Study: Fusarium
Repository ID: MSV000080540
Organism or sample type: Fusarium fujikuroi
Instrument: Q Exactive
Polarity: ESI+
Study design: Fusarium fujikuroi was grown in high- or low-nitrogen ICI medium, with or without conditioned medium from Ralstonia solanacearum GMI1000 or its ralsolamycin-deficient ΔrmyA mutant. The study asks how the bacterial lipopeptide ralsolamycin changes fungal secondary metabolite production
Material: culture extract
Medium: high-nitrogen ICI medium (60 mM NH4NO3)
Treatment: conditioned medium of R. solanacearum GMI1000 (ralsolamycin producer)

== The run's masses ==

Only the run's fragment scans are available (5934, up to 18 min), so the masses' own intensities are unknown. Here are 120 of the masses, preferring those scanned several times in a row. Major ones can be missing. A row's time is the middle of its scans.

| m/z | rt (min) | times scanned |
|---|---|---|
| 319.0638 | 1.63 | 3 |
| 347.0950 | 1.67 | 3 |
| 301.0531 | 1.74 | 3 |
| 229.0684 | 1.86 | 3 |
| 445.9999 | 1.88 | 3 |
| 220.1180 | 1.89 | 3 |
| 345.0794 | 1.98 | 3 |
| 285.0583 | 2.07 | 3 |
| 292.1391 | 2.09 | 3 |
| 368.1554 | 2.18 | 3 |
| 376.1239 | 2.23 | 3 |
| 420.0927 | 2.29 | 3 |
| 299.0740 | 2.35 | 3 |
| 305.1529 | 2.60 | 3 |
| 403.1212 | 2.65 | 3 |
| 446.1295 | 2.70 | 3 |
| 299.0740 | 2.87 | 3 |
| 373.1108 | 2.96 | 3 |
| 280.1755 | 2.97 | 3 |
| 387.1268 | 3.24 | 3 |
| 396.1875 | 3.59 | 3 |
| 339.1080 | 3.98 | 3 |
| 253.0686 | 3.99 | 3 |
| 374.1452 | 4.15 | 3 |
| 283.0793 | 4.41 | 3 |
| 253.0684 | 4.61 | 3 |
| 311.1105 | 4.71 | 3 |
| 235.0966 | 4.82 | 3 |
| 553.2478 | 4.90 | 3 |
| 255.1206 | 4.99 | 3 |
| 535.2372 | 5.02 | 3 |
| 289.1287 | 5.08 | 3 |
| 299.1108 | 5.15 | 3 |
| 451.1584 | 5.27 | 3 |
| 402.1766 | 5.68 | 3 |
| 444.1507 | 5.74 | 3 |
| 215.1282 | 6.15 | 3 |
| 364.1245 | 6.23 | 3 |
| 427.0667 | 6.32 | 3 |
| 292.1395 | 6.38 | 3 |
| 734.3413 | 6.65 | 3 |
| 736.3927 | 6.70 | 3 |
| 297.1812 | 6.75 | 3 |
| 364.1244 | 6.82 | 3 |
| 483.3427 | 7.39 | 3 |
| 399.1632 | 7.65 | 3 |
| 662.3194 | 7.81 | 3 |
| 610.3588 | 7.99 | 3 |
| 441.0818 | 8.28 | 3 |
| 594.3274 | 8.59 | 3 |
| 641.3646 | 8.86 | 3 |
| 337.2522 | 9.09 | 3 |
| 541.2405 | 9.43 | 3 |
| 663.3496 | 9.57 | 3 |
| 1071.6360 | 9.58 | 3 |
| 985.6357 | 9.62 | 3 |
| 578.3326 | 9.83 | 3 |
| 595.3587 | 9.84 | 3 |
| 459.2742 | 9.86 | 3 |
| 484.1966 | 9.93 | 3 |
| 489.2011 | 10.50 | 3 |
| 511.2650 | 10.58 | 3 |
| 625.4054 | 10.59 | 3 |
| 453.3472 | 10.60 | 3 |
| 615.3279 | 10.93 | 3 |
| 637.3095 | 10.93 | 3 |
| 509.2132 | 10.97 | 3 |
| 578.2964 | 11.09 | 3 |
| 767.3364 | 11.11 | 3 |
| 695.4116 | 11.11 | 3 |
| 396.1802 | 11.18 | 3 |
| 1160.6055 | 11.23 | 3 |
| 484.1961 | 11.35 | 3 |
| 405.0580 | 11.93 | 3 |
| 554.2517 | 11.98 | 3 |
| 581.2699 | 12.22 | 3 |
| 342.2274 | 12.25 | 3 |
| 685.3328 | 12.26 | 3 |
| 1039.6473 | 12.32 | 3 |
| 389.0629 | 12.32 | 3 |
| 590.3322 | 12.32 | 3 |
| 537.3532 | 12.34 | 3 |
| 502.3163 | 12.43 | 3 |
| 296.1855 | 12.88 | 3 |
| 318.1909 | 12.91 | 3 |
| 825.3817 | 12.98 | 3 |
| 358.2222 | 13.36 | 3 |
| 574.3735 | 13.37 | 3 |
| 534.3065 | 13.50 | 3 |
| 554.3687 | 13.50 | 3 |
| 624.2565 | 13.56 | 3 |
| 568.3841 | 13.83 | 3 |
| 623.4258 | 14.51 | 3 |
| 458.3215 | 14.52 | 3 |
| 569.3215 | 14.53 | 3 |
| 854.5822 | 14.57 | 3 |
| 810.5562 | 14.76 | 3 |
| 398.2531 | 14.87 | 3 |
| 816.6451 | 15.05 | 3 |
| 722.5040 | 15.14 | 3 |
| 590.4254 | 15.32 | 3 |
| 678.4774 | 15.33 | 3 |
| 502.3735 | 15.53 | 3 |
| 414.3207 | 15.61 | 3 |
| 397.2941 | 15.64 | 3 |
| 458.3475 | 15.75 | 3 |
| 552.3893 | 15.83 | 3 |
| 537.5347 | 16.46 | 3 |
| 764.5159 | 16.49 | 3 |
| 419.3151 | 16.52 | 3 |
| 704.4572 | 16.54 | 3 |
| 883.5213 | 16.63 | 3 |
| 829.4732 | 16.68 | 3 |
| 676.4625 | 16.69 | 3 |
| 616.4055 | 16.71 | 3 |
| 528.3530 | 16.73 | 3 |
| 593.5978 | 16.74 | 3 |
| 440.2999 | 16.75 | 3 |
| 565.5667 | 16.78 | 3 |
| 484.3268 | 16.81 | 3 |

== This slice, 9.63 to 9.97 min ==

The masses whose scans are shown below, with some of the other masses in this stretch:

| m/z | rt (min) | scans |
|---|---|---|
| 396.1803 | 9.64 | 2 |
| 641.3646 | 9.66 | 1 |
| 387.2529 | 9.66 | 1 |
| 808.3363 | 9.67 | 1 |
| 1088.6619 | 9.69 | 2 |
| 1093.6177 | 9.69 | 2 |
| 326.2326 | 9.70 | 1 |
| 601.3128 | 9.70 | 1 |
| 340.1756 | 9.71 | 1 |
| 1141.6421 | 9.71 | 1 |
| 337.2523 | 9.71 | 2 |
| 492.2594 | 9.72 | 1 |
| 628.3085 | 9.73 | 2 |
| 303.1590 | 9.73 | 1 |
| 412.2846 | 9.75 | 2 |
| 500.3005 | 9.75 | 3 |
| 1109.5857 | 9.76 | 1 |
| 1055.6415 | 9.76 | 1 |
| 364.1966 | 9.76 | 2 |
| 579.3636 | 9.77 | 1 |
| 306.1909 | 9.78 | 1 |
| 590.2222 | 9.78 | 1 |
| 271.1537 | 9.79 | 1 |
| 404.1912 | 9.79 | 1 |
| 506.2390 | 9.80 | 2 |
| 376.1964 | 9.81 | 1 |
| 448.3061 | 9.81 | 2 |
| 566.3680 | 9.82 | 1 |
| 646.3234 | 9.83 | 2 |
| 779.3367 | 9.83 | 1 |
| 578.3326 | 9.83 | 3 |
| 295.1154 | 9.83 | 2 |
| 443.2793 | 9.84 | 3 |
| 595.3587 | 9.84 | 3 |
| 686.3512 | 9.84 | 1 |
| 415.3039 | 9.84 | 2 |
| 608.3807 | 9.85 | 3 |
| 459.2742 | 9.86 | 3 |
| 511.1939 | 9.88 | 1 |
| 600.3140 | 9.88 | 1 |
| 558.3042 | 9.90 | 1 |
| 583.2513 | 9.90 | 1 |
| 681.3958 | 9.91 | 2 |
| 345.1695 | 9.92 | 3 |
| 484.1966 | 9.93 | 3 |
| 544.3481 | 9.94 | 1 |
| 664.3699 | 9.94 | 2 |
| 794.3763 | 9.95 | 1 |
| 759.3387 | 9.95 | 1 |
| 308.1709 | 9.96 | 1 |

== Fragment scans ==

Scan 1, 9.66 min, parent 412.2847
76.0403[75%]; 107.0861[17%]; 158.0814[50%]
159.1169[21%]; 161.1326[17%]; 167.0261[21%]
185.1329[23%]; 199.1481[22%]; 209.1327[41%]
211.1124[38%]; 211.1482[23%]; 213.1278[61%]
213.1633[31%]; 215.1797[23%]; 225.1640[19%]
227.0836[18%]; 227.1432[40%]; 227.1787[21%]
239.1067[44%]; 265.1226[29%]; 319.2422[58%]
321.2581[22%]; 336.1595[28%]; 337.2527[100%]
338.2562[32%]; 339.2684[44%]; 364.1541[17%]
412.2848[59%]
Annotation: Composition C26H38NO3+; not identified further. Another ion of the same compound would help confirm this.
Assigned peaks:
  76.0403 = C2H6NO2+
  107.0861 = C8H11+
  158.0814 = C7H12NO3+
  159.1169 = C12H15+
  161.1326 = C12H17+
  185.1329 = C14H17+
  199.1481 = C15H19+
  209.1327 = C16H17+
  211.1124 = C15H15O+
  211.1482 = C16H19+
  213.1278 = C15H17O+
  215.1797 = C16H23+
  225.1640 = C17H21+
  227.1432 = C16H19O+
  239.1067 = C16H15O2+
  319.2422 = C24H31+ loss of C2H7NO3
  321.2581 = C24H33+ loss of C2H5NO3
  337.2527 = C24H33O+ loss of C2H5NO2
  339.2684 = C24H35O+ loss of C2H3NO2
  412.2848 = C26H38NO3+ precursor

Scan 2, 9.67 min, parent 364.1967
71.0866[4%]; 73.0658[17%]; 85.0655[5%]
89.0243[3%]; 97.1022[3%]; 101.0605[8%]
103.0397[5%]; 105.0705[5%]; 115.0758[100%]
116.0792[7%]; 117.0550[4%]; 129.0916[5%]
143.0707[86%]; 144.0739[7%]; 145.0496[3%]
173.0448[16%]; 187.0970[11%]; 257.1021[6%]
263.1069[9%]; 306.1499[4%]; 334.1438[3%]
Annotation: C16H30NO8+; most likely C16H26O8 as [M+NH4]+. No structure assigned.
Assigned peaks:
  71.0866 = C5H11+
  73.0658 = C4H9O+
  85.0655 = C5H9O+
  101.0605 = C5H9O2+
  103.0397 = C4H7O3+
  105.0705 = C8H9+
  115.0758 = C6H11O2+
  117.0550 = C5H9O3+
  129.0916 = C7H13O2+
  173.0448 = C7H9O5+
  187.0970 = C9H15O4+

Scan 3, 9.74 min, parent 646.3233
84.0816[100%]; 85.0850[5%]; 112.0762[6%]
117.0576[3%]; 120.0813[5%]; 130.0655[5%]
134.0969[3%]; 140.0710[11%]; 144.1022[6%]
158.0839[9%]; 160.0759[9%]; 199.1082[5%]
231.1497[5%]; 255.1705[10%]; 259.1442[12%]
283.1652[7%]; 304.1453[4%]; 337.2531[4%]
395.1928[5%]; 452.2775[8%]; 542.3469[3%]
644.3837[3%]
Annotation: C35H44N5O7+; most likely C35H43N5O7 as [M+H]+. No structure assigned.
Structure candidates for C35H43N5O7 [M+H]+, most likely first:
  apicidin F, COn1cc(CC2N=C(O)C(CCCCCC(=O)O)N=C(O)C3CCCCN3C(=O)C(Cc3ccccc3)N=C2O)c2ccccc21, p=14%
  something else, p=86%
Assigned peaks:
  84.0816 = C5H10N+
  112.0762 = C6H10NO+
  120.0813 = C8H10N+
  130.0655 = C9H8N+
  140.0710 = C7H10NO2+
  144.1022 = C7H14NO2+
  160.0759 = C10H10NO+
  199.1082 = C9H15N2O3+
  231.1497 = C14H19N2O+
  255.1705 = C13H23N2O3+
  259.1442 = C15H19N2O2+
  283.1652 = C14H23N2O4+
  304.1453 = C19H18N3O+
  395.1928 = C18H27N4O6+
  452.2775 = C23H38N3O6+

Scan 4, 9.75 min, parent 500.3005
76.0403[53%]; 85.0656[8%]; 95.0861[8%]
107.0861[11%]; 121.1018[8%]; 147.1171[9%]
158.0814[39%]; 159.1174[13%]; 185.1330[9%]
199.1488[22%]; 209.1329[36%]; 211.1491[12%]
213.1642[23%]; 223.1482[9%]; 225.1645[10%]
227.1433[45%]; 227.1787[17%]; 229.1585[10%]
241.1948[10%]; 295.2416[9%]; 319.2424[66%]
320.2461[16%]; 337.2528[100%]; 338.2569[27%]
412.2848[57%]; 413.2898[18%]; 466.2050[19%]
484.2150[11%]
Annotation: Best ion formula, uncertain: C29H42NO6+. Another ion of the same compound would help confirm this.
Assigned peaks:
  76.0403 = C2H6NO2+
  85.0656 = C5H9O+
  95.0861 = C7H11+
  107.0861 = C8H11+
  121.1018 = C9H13+
  147.1171 = C11H15+
  158.0814 = C7H12NO3+
  159.1174 = C12H15+
  185.1330 = C14H17+
  199.1488 = C15H19+
  209.1329 = C16H17+
  211.1491 = C16H19+
  213.1642 = C16H21+
  223.1482 = C17H19+
  225.1645 = C17H21+
  227.1433 = C16H19O+
  229.1585 = C16H21O+
  241.1948 = C18H25+
  319.2424 = C24H31+
  337.2528 = C24H33O+
  412.2848 = C26H38NO3+ loss of C3H4O3

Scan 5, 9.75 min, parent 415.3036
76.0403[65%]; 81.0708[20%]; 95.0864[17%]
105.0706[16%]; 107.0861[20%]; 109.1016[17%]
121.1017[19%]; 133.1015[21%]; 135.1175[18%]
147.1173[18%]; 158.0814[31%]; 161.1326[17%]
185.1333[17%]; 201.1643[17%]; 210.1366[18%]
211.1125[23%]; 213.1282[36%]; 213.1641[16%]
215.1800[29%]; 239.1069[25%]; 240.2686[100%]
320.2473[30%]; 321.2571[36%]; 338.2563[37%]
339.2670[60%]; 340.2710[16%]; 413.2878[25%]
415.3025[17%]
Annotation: Low-mass fragments fit 161.1326 C12H17+, 158.0814 C7H12NO3+, 147.1173 C11H15+, 135.1175 C10H15+, 133.1015 C10H13+, 121.1017 C9H13+, 109.1016 C8H13+, 107.0861 C8H11+, 105.0706 C8H9+, 95.0864 C7H11+, 81.0708 C6H9+.

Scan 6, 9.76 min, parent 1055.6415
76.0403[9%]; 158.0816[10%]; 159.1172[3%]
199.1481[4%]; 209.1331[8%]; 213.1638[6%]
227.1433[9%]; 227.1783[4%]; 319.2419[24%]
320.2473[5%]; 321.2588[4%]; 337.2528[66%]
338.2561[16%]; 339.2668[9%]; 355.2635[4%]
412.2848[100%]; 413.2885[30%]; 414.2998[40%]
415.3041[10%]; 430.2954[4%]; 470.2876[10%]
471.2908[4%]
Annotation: Low-mass fragments fit 158.0816 C7H12NO3+, 76.0403 C2H6NO2+.

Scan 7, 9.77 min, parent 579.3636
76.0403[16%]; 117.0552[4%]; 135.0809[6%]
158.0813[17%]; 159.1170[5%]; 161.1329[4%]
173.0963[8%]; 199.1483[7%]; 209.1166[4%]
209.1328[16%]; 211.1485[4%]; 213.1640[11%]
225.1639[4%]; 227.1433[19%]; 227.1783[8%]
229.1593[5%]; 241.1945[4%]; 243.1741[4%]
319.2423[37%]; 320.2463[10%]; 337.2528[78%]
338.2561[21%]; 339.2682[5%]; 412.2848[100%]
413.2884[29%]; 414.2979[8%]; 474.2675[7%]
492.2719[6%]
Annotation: Likely CC(CCC(=O)NCC(=O)O)C1CCC2C3C(O)CC4CC(O)CCC4(C)C3CC(N3CC(O)CC3C(=O)O)C12C or a close isomer (C31H50N2O8, [M+H]+).
Structure candidates for C31H50N2O8 [M+H]+, most likely first:
  CC(CCC(=O)NCC(=O)O)C1CCC2C3C(O)CC4CC(O)CCC4(C)C3CC(N3CC(O)CC3C(=O)O)C12C, p=13%
  something else, p=87%
Assigned peaks:
  76.0403 = C2H6NO2+
  117.0552 = C5H9O3+
  135.0809 = C9H11O+
  158.0813 = C7H12NO3+
  159.1170 = C12H15+
  173.0963 = C12H13O+
  199.1483 = C15H19+
  209.1328 = C16H17+
  211.1485 = C16H19+
  213.1640 = C16H21+
  227.1433 = C16H19O+
  229.1593 = C16H21O+
  337.2528 = C24H33O+
  339.2682 = C24H35O+
  412.2848 = C26H38NO3+

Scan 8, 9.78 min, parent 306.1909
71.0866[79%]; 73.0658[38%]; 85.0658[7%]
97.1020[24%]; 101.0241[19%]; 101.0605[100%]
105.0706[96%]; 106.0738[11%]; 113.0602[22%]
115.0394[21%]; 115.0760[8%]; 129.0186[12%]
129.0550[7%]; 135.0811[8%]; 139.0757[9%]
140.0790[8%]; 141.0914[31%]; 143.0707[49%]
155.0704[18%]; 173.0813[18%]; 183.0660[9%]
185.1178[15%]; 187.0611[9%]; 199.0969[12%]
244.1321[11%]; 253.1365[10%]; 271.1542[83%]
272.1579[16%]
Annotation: C14H28NO6+; most likely C14H24O6 as [M+NH4]+. No structure assigned.
Assigned peaks:
  71.0866 = C5H11+
  73.0658 = C4H9O+
  85.0658 = C5H9O+
  97.1020 = C7H13+
  101.0241 = C4H5O3+
  101.0605 = C5H9O2+
  105.0706 = C8H9+
  113.0602 = C6H9O2+
  115.0394 = C5H7O3+
  115.0760 = C6H11O2+
  129.0186 = C5H5O4+
  129.0550 = C6H9O3+
  135.0811 = C9H11O+
  139.0757 = C8H11O2+
  141.0914 = C8H13O2+
  155.0704 = C8H11O3+
  173.0813 = C8H13O4+
  185.1178 = C10H17O3+
  271.1542 = C14H23O5+ loss of H2O + NH3

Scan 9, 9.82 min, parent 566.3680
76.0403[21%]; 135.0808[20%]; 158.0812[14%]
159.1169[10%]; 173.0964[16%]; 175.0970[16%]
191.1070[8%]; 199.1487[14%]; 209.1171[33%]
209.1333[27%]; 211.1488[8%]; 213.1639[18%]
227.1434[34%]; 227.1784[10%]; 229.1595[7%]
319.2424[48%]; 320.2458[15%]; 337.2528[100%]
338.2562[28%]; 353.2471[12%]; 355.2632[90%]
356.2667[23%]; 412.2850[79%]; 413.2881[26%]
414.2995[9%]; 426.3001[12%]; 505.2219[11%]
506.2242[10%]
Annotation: Low-mass fragments fit 159.1169 C12H15+, 135.0808 C9H11O+.

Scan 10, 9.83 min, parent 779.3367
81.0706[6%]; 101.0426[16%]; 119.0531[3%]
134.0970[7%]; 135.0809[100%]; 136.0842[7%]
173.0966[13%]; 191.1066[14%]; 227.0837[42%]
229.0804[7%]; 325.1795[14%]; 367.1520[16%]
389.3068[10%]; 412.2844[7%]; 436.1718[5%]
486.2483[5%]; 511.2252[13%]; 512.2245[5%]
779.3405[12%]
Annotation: Low-mass fragments fit 135.0809 C9H11O+, 134.0970 C9H12N+, 81.0706 C6H9+.

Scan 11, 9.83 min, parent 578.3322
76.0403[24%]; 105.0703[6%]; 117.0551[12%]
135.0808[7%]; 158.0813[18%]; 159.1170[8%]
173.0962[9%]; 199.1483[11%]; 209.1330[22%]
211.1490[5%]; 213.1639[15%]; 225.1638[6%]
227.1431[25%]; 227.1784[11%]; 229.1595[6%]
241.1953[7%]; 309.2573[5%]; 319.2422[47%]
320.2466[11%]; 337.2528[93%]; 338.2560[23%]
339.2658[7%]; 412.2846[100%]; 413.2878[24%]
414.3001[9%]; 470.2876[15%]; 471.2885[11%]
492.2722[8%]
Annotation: Low-mass fragments fit 159.1170 C12H15+, 135.0808 C9H11O+, 117.0551 C5H9O3+, 105.0703 C8H9+.

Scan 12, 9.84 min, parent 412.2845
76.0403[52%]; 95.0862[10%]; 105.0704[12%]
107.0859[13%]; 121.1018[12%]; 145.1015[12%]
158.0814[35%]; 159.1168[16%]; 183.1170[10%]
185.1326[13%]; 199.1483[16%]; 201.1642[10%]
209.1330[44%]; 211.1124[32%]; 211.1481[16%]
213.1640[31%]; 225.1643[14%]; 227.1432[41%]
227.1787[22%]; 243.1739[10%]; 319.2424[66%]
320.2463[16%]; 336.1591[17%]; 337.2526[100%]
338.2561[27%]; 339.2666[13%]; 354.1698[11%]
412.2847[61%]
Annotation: Composition C26H38NO3+; not identified further. Likely class: Steroids and steroid derivatives. Possibly formed in the source.
Assigned peaks:
  76.0403 = C2H6NO2+
  95.0862 = C7H11+
  105.0704 = C8H9+
  107.0859 = C8H11+
  121.1018 = C9H13+
  145.1015 = C11H13+
  158.0814 = C7H12NO3+
  159.1168 = C12H15+
  183.1170 = C14H15+
  185.1326 = C14H17+
  199.1483 = C15H19+
  201.1642 = C15H21+
  209.1330 = C16H17+
  211.1124 = C15H15O+
  211.1481 = C16H19+
  213.1640 = C16H21+
  225.1643 = C17H21+
  227.1432 = C16H19O+
  319.2424 = C24H31+ loss of C2H7NO3
  337.2526 = C24H33O+ loss of C2H5NO2
  412.2847 = C26H38NO3+ precursor

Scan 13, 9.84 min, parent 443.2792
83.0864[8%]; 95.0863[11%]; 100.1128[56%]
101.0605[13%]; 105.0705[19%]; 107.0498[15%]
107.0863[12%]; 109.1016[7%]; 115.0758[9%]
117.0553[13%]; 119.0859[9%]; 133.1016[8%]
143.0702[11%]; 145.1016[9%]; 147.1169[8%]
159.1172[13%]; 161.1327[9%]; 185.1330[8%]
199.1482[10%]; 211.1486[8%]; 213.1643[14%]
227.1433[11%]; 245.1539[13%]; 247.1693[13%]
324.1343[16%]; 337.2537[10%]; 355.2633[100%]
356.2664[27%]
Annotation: Best ion formula, uncertain: C27H39O5+.
Structure candidates for C27H42O7 [M+H-2H2O]+, most likely first:
  CC(=O)C(=O)OC1CCC2(C)C(C1)CC(O)C1C2CC(O)C2(C)C(C(C)CCC(=O)O)CCC12, p=23%
  COC(=O)CCC(C)C1CCC2C3C(OC=O)CC4CC(O)CCC4(C)C3CC(OC=O)C12C, p=4%
  something else, p=73%
Assigned peaks:
  83.0864 = C6H11+
  95.0863 = C7H11+
  101.0605 = C5H9O2+
  105.0705 = C8H9+
  107.0498 = C7H7O+
  107.0863 = C8H11+
  109.1016 = C8H13+
  115.0758 = C6H11O2+
  117.0553 = C5H9O3+
  119.0859 = C9H11+
  133.1016 = C10H13+
  145.1016 = C11H13+
  147.1169 = C11H15+
  159.1172 = C12H15+
  161.1327 = C12H17+
  185.1330 = C14H17+
  199.1482 = C15H19+
  211.1486 = C16H19+
  213.1643 = C16H21+
  227.1433 = C16H19O+
  245.1539 = C16H21O2+
  247.1693 = C16H23O2+
  337.2537 = C24H33O+
  355.2633 = C24H35O2+ loss of C3H4O3

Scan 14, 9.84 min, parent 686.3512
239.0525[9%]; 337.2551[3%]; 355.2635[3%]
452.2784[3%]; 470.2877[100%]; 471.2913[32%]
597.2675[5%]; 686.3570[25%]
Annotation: Tentative formulas, best first: C35H53NNaO11+ 0.15.

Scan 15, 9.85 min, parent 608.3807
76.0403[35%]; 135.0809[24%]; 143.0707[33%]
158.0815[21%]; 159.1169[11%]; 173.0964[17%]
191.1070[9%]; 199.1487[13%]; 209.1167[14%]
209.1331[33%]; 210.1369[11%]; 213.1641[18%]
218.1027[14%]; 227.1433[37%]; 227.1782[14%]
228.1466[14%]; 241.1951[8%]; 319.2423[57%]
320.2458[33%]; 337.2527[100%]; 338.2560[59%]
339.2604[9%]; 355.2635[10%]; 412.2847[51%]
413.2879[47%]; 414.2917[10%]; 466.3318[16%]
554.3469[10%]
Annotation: C33H54NO9+; most likely C33H53NO9 as [M+H]+. No structure assigned.
Structure candidates for C33H53NO9 [M+H]+, most likely first:
  CC(CCC(=O)NCC(=O)O)C1CCC2C3C(O)CC4CC(OC(=O)CCCCCC(=O)O)CCC4(C)C3CC(O)C12C (in silico), p=12%
  CC(CCC(=O)NCC(=O)O)C1CCC2C3C(O)CC4CC(O)CCC4(C)C3CC(OC(=O)CCCCCC(=O)O)C12C (in silico), p=3%
  something else, p=85%
Assigned peaks:
  76.0403 = C2H6NO2+
  135.0809 = C9H11O+
  158.0815 = C7H12NO3+
  159.1169 = C12H15+
  173.0964 = C12H13O+
  191.1070 = C12H15O2+
  199.1487 = C15H19+
  209.1331 = C16H17+
  213.1641 = C16H21+
  218.1027 = C9H16NO5+
  227.1433 = C16H19O+
  241.1951 = C18H25+
  319.2423 = C24H31+
  337.2527 = C24H33O+
  338.2560 = C16H36NO6+
  355.2635 = C24H35O2+
  412.2847 = C26H38NO3+
  466.3318 = C30H44NO3+
  554.3469 = C30H50O9+•

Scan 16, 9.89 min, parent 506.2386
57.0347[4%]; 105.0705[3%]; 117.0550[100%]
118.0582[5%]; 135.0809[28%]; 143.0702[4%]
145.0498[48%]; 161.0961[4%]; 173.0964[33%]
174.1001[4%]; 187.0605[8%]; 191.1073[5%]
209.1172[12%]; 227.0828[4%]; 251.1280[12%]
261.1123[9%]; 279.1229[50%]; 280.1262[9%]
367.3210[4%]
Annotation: Best ion formula, uncertain: C26H36NO9+. Another ion of the same compound would help confirm this.
Assigned peaks:
  117.0550 = C5H9O3+
  135.0809 = C9H11O+
  145.0498 = C6H9O4+
  173.0964 = C12H13O+
  187.0605 = C8H11O5+
  191.1073 = C12H15O2+
  209.1172 = C12H17O3+
  251.1280 = C14H19O4+
  261.1123 = C15H17O4+
  279.1229 = C15H19O5+

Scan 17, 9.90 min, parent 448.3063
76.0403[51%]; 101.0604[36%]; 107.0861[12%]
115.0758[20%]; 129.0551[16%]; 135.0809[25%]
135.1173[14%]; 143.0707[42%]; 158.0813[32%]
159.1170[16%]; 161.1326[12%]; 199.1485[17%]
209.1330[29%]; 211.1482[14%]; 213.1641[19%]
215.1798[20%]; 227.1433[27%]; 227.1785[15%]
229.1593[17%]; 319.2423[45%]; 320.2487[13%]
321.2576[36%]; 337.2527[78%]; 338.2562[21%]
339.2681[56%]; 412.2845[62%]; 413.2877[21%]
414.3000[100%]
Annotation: Composition C26H42NO5+; not identified further.
Assigned peaks:
  76.0403 = C2H6NO2+
  101.0604 = C5H9O2+
  107.0861 = C8H11+
  115.0758 = C6H11O2+
  129.0551 = C6H9O3+
  135.0809 = C9H11O+
  135.1173 = C10H15+
  158.0813 = C7H12NO3+
  159.1170 = C12H15+
  161.1326 = C12H17+
  199.1485 = C15H19+
  209.1330 = C16H17+
  211.1482 = C16H19+
  213.1641 = C16H21+
  215.1798 = C16H23+
  227.1433 = C16H19O+
  229.1593 = C16H21O+
  319.2423 = C24H31+
  321.2576 = C24H33+
  337.2527 = C24H33O+
  339.2681 = C24H35O+
  412.2845 = C26H38NO3+ loss of 2 H2O

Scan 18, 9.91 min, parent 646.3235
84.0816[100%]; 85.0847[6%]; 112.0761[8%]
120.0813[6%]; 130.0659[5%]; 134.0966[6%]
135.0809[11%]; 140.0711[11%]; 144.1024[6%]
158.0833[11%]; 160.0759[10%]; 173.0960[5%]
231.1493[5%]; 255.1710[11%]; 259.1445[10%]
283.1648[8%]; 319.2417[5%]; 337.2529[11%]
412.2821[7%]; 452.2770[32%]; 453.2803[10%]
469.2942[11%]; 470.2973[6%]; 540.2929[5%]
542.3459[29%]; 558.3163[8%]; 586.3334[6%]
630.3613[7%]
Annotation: C35H44N5O7+; most likely C35H43N5O7 as [M+H]+. No structure assigned. A better scan would help confirm this.
Structure candidates for C35H43N5O7 [M+H]+, most likely first:
  apicidin F, COn1cc(CC2N=C(O)C(CCCCCC(=O)O)N=C(O)C3CCCCN3C(=O)C(Cc3ccccc3)N=C2O)c2ccccc21, p=10%
  something else, p=90%
Assigned peaks:
  84.0816 = C5H10N+
  112.0761 = C6H10NO+
  120.0813 = C8H10N+
  130.0659 = C9H8N+
  134.0966 = C9H12N+
  135.0809 = C9H11O+
  140.0711 = C7H10NO2+
  144.1024 = C7H14NO2+
  160.0759 = C10H10NO+
  173.0960 = C12H13O+
  231.1493 = C14H19N2O+
  255.1710 = C13H23N2O3+
  259.1445 = C15H19N2O2+
  319.2417 = C24H31+
  337.2529 = C24H33O+
  452.2770 = C23H38N3O6+

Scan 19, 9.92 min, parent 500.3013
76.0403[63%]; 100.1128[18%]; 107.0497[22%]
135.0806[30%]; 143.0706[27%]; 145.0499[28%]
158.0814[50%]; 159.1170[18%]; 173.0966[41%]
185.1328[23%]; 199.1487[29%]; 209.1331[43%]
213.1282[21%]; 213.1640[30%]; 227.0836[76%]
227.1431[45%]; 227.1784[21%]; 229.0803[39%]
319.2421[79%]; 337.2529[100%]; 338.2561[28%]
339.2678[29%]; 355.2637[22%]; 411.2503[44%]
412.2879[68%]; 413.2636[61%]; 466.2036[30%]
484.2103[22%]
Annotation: Best ion formula, uncertain: C29H42NO6+. Another ion of the same compound would help confirm this.
Assigned peaks:
  76.0403 = C2H6NO2+
  100.1128 = C6H14N+
  107.0497 = C7H7O+
  135.0806 = C9H11O+
  145.0499 = C6H9O4+
  158.0814 = C7H12NO3+
  159.1170 = C12H15+
  173.0966 = C12H13O+
  185.1328 = C14H17+
  199.1487 = C15H19+
  209.1331 = C16H17+
  213.1282 = C15H17O+
  213.1640 = C16H21+
  227.1431 = C16H19O+
  319.2421 = C24H31+
  337.2529 = C24H33O+
  355.2637 = C24H35O2+

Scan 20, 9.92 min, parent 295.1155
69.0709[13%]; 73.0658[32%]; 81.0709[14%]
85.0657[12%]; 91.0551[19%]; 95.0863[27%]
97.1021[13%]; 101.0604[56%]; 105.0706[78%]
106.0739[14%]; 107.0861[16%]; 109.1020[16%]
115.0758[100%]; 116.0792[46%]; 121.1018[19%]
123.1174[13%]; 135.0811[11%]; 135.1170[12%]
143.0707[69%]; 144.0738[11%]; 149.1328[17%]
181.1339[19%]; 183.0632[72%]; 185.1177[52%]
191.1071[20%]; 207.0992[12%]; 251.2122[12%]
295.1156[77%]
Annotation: C13H20NaO6+; most likely C13H20O6 as [M+Na]+. No structure assigned. A better scan would help confirm this.
Assigned peaks:
  69.0709 = C5H9+
  73.0658 = C4H9O+
  81.0709 = C6H9+
  85.0657 = C5H9O+
  91.0551 = C7H7+
  95.0863 = C7H11+
  97.1021 = C7H13+
  101.0604 = C5H9O2+
  105.0706 = C8H9+
  107.0861 = C8H11+
  109.1020 = C8H13+
  115.0758 = C6H11O2+
  121.1018 = C9H13+
  123.1174 = C9H15+
  135.0811 = C9H11O+
  135.1170 = C10H15+
  149.1328 = C11H17+
  183.0632 = C7H12NaO4+
  185.1177 = C10H17O3+
  191.1071 = C12H15O2+
  207.0992 = C10H16NaO3+ loss of C3H4O3
  295.1156 = C13H20NaO6+ precursor

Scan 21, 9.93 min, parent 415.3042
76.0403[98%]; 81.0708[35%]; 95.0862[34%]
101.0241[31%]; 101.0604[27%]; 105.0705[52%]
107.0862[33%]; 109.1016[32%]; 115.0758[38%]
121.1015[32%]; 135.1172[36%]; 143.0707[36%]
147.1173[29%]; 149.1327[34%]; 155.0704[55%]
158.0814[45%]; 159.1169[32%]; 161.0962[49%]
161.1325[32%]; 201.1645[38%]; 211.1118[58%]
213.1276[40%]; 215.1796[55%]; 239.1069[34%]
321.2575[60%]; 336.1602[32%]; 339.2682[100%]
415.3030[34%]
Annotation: Low-mass fragments fit 161.1325 C12H17+, 159.1169 C12H15+, 158.0814 C7H12NO3+, 149.1327 C11H17+, 147.1173 C11H15+, 135.1172 C10H15+, 121.1015 C9H13+, 115.0758 C6H11O2+, 109.1016 C8H13+, 107.0862 C8H11+, 105.0705 C8H9+, 101.0604 C5H9O2+, 101.0241 C4H5O3+, 95.0862 C7H11+, 81.0708 C6H9+.

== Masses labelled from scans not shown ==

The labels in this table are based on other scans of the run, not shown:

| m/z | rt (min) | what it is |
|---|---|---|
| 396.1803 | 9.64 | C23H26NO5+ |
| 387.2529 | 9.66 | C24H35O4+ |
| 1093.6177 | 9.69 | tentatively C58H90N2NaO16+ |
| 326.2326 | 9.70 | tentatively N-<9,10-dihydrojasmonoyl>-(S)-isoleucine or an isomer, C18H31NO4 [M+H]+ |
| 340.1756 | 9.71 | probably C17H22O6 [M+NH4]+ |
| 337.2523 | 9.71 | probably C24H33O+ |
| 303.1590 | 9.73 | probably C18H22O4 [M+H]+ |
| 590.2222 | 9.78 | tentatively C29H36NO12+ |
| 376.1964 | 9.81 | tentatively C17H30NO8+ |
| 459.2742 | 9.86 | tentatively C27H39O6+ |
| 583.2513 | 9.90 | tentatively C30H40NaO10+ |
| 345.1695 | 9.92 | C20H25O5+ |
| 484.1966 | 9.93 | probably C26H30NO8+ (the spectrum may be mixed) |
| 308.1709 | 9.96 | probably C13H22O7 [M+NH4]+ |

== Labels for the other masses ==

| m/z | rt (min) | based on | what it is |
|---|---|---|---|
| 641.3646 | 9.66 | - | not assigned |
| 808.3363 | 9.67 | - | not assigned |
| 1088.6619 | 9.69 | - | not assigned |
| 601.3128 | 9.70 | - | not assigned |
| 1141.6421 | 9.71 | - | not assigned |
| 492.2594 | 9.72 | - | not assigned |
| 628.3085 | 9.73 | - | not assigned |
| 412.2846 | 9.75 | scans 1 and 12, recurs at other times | probably C26H38NO3+ (perhaps background, or a peak's tail) |
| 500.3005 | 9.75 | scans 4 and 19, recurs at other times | tentatively C29H42NO6+ (perhaps background, or a peak's tail) |
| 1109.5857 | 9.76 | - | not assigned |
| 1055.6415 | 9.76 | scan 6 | not assigned |
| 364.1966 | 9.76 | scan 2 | probably C16H26O8 [M+NH4]+ |
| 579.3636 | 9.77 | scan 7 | likely CC(CCC(=O)NCC(=O)O)C1CCC2C3C(O)CC4CC(O)CCC4(C)C3CC(N3CC(O)CC3C(=O)O)C12C or an isomer, C31H50N2O8 [M+H]+ |
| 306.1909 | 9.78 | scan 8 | probably C14H24O6 [M+NH4]+ |
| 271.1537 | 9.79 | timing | probably [M+H-H2O]+ of the molecule that gives 306.1909 (C14H24O6) |
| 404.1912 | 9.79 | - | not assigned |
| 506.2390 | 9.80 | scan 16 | tentatively C26H36NO9+ |
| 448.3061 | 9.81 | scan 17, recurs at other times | C26H42NO5+ (perhaps background, or a peak's tail) |
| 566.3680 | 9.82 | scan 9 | not assigned |
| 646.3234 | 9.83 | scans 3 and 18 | probably C35H43N5O7 [M+H]+ |
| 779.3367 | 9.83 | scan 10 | not assigned |
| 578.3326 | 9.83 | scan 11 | not assigned |
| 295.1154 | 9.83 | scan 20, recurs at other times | probably C13H20O6 [M+Na]+ (perhaps background, or a peak's tail) |
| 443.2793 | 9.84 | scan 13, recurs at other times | tentatively C27H39O5+ (perhaps background, or a peak's tail) |
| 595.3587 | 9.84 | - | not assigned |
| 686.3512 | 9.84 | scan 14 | not assigned |
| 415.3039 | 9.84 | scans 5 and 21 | not assigned |
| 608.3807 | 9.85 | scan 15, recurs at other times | probably C33H53NO9 [M+H]+ (perhaps background, or a peak's tail) |
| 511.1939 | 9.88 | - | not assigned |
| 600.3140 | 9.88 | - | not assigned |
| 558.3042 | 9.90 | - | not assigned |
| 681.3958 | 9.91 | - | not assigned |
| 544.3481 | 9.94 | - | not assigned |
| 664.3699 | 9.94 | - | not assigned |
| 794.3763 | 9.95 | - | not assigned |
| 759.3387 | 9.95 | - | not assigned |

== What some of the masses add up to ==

- At 9.78 min, 2 masses probably come from one molecule, C14H24O6: 306.1909 [M+NH4]+ and 271.1537 [M+H-H2O]+.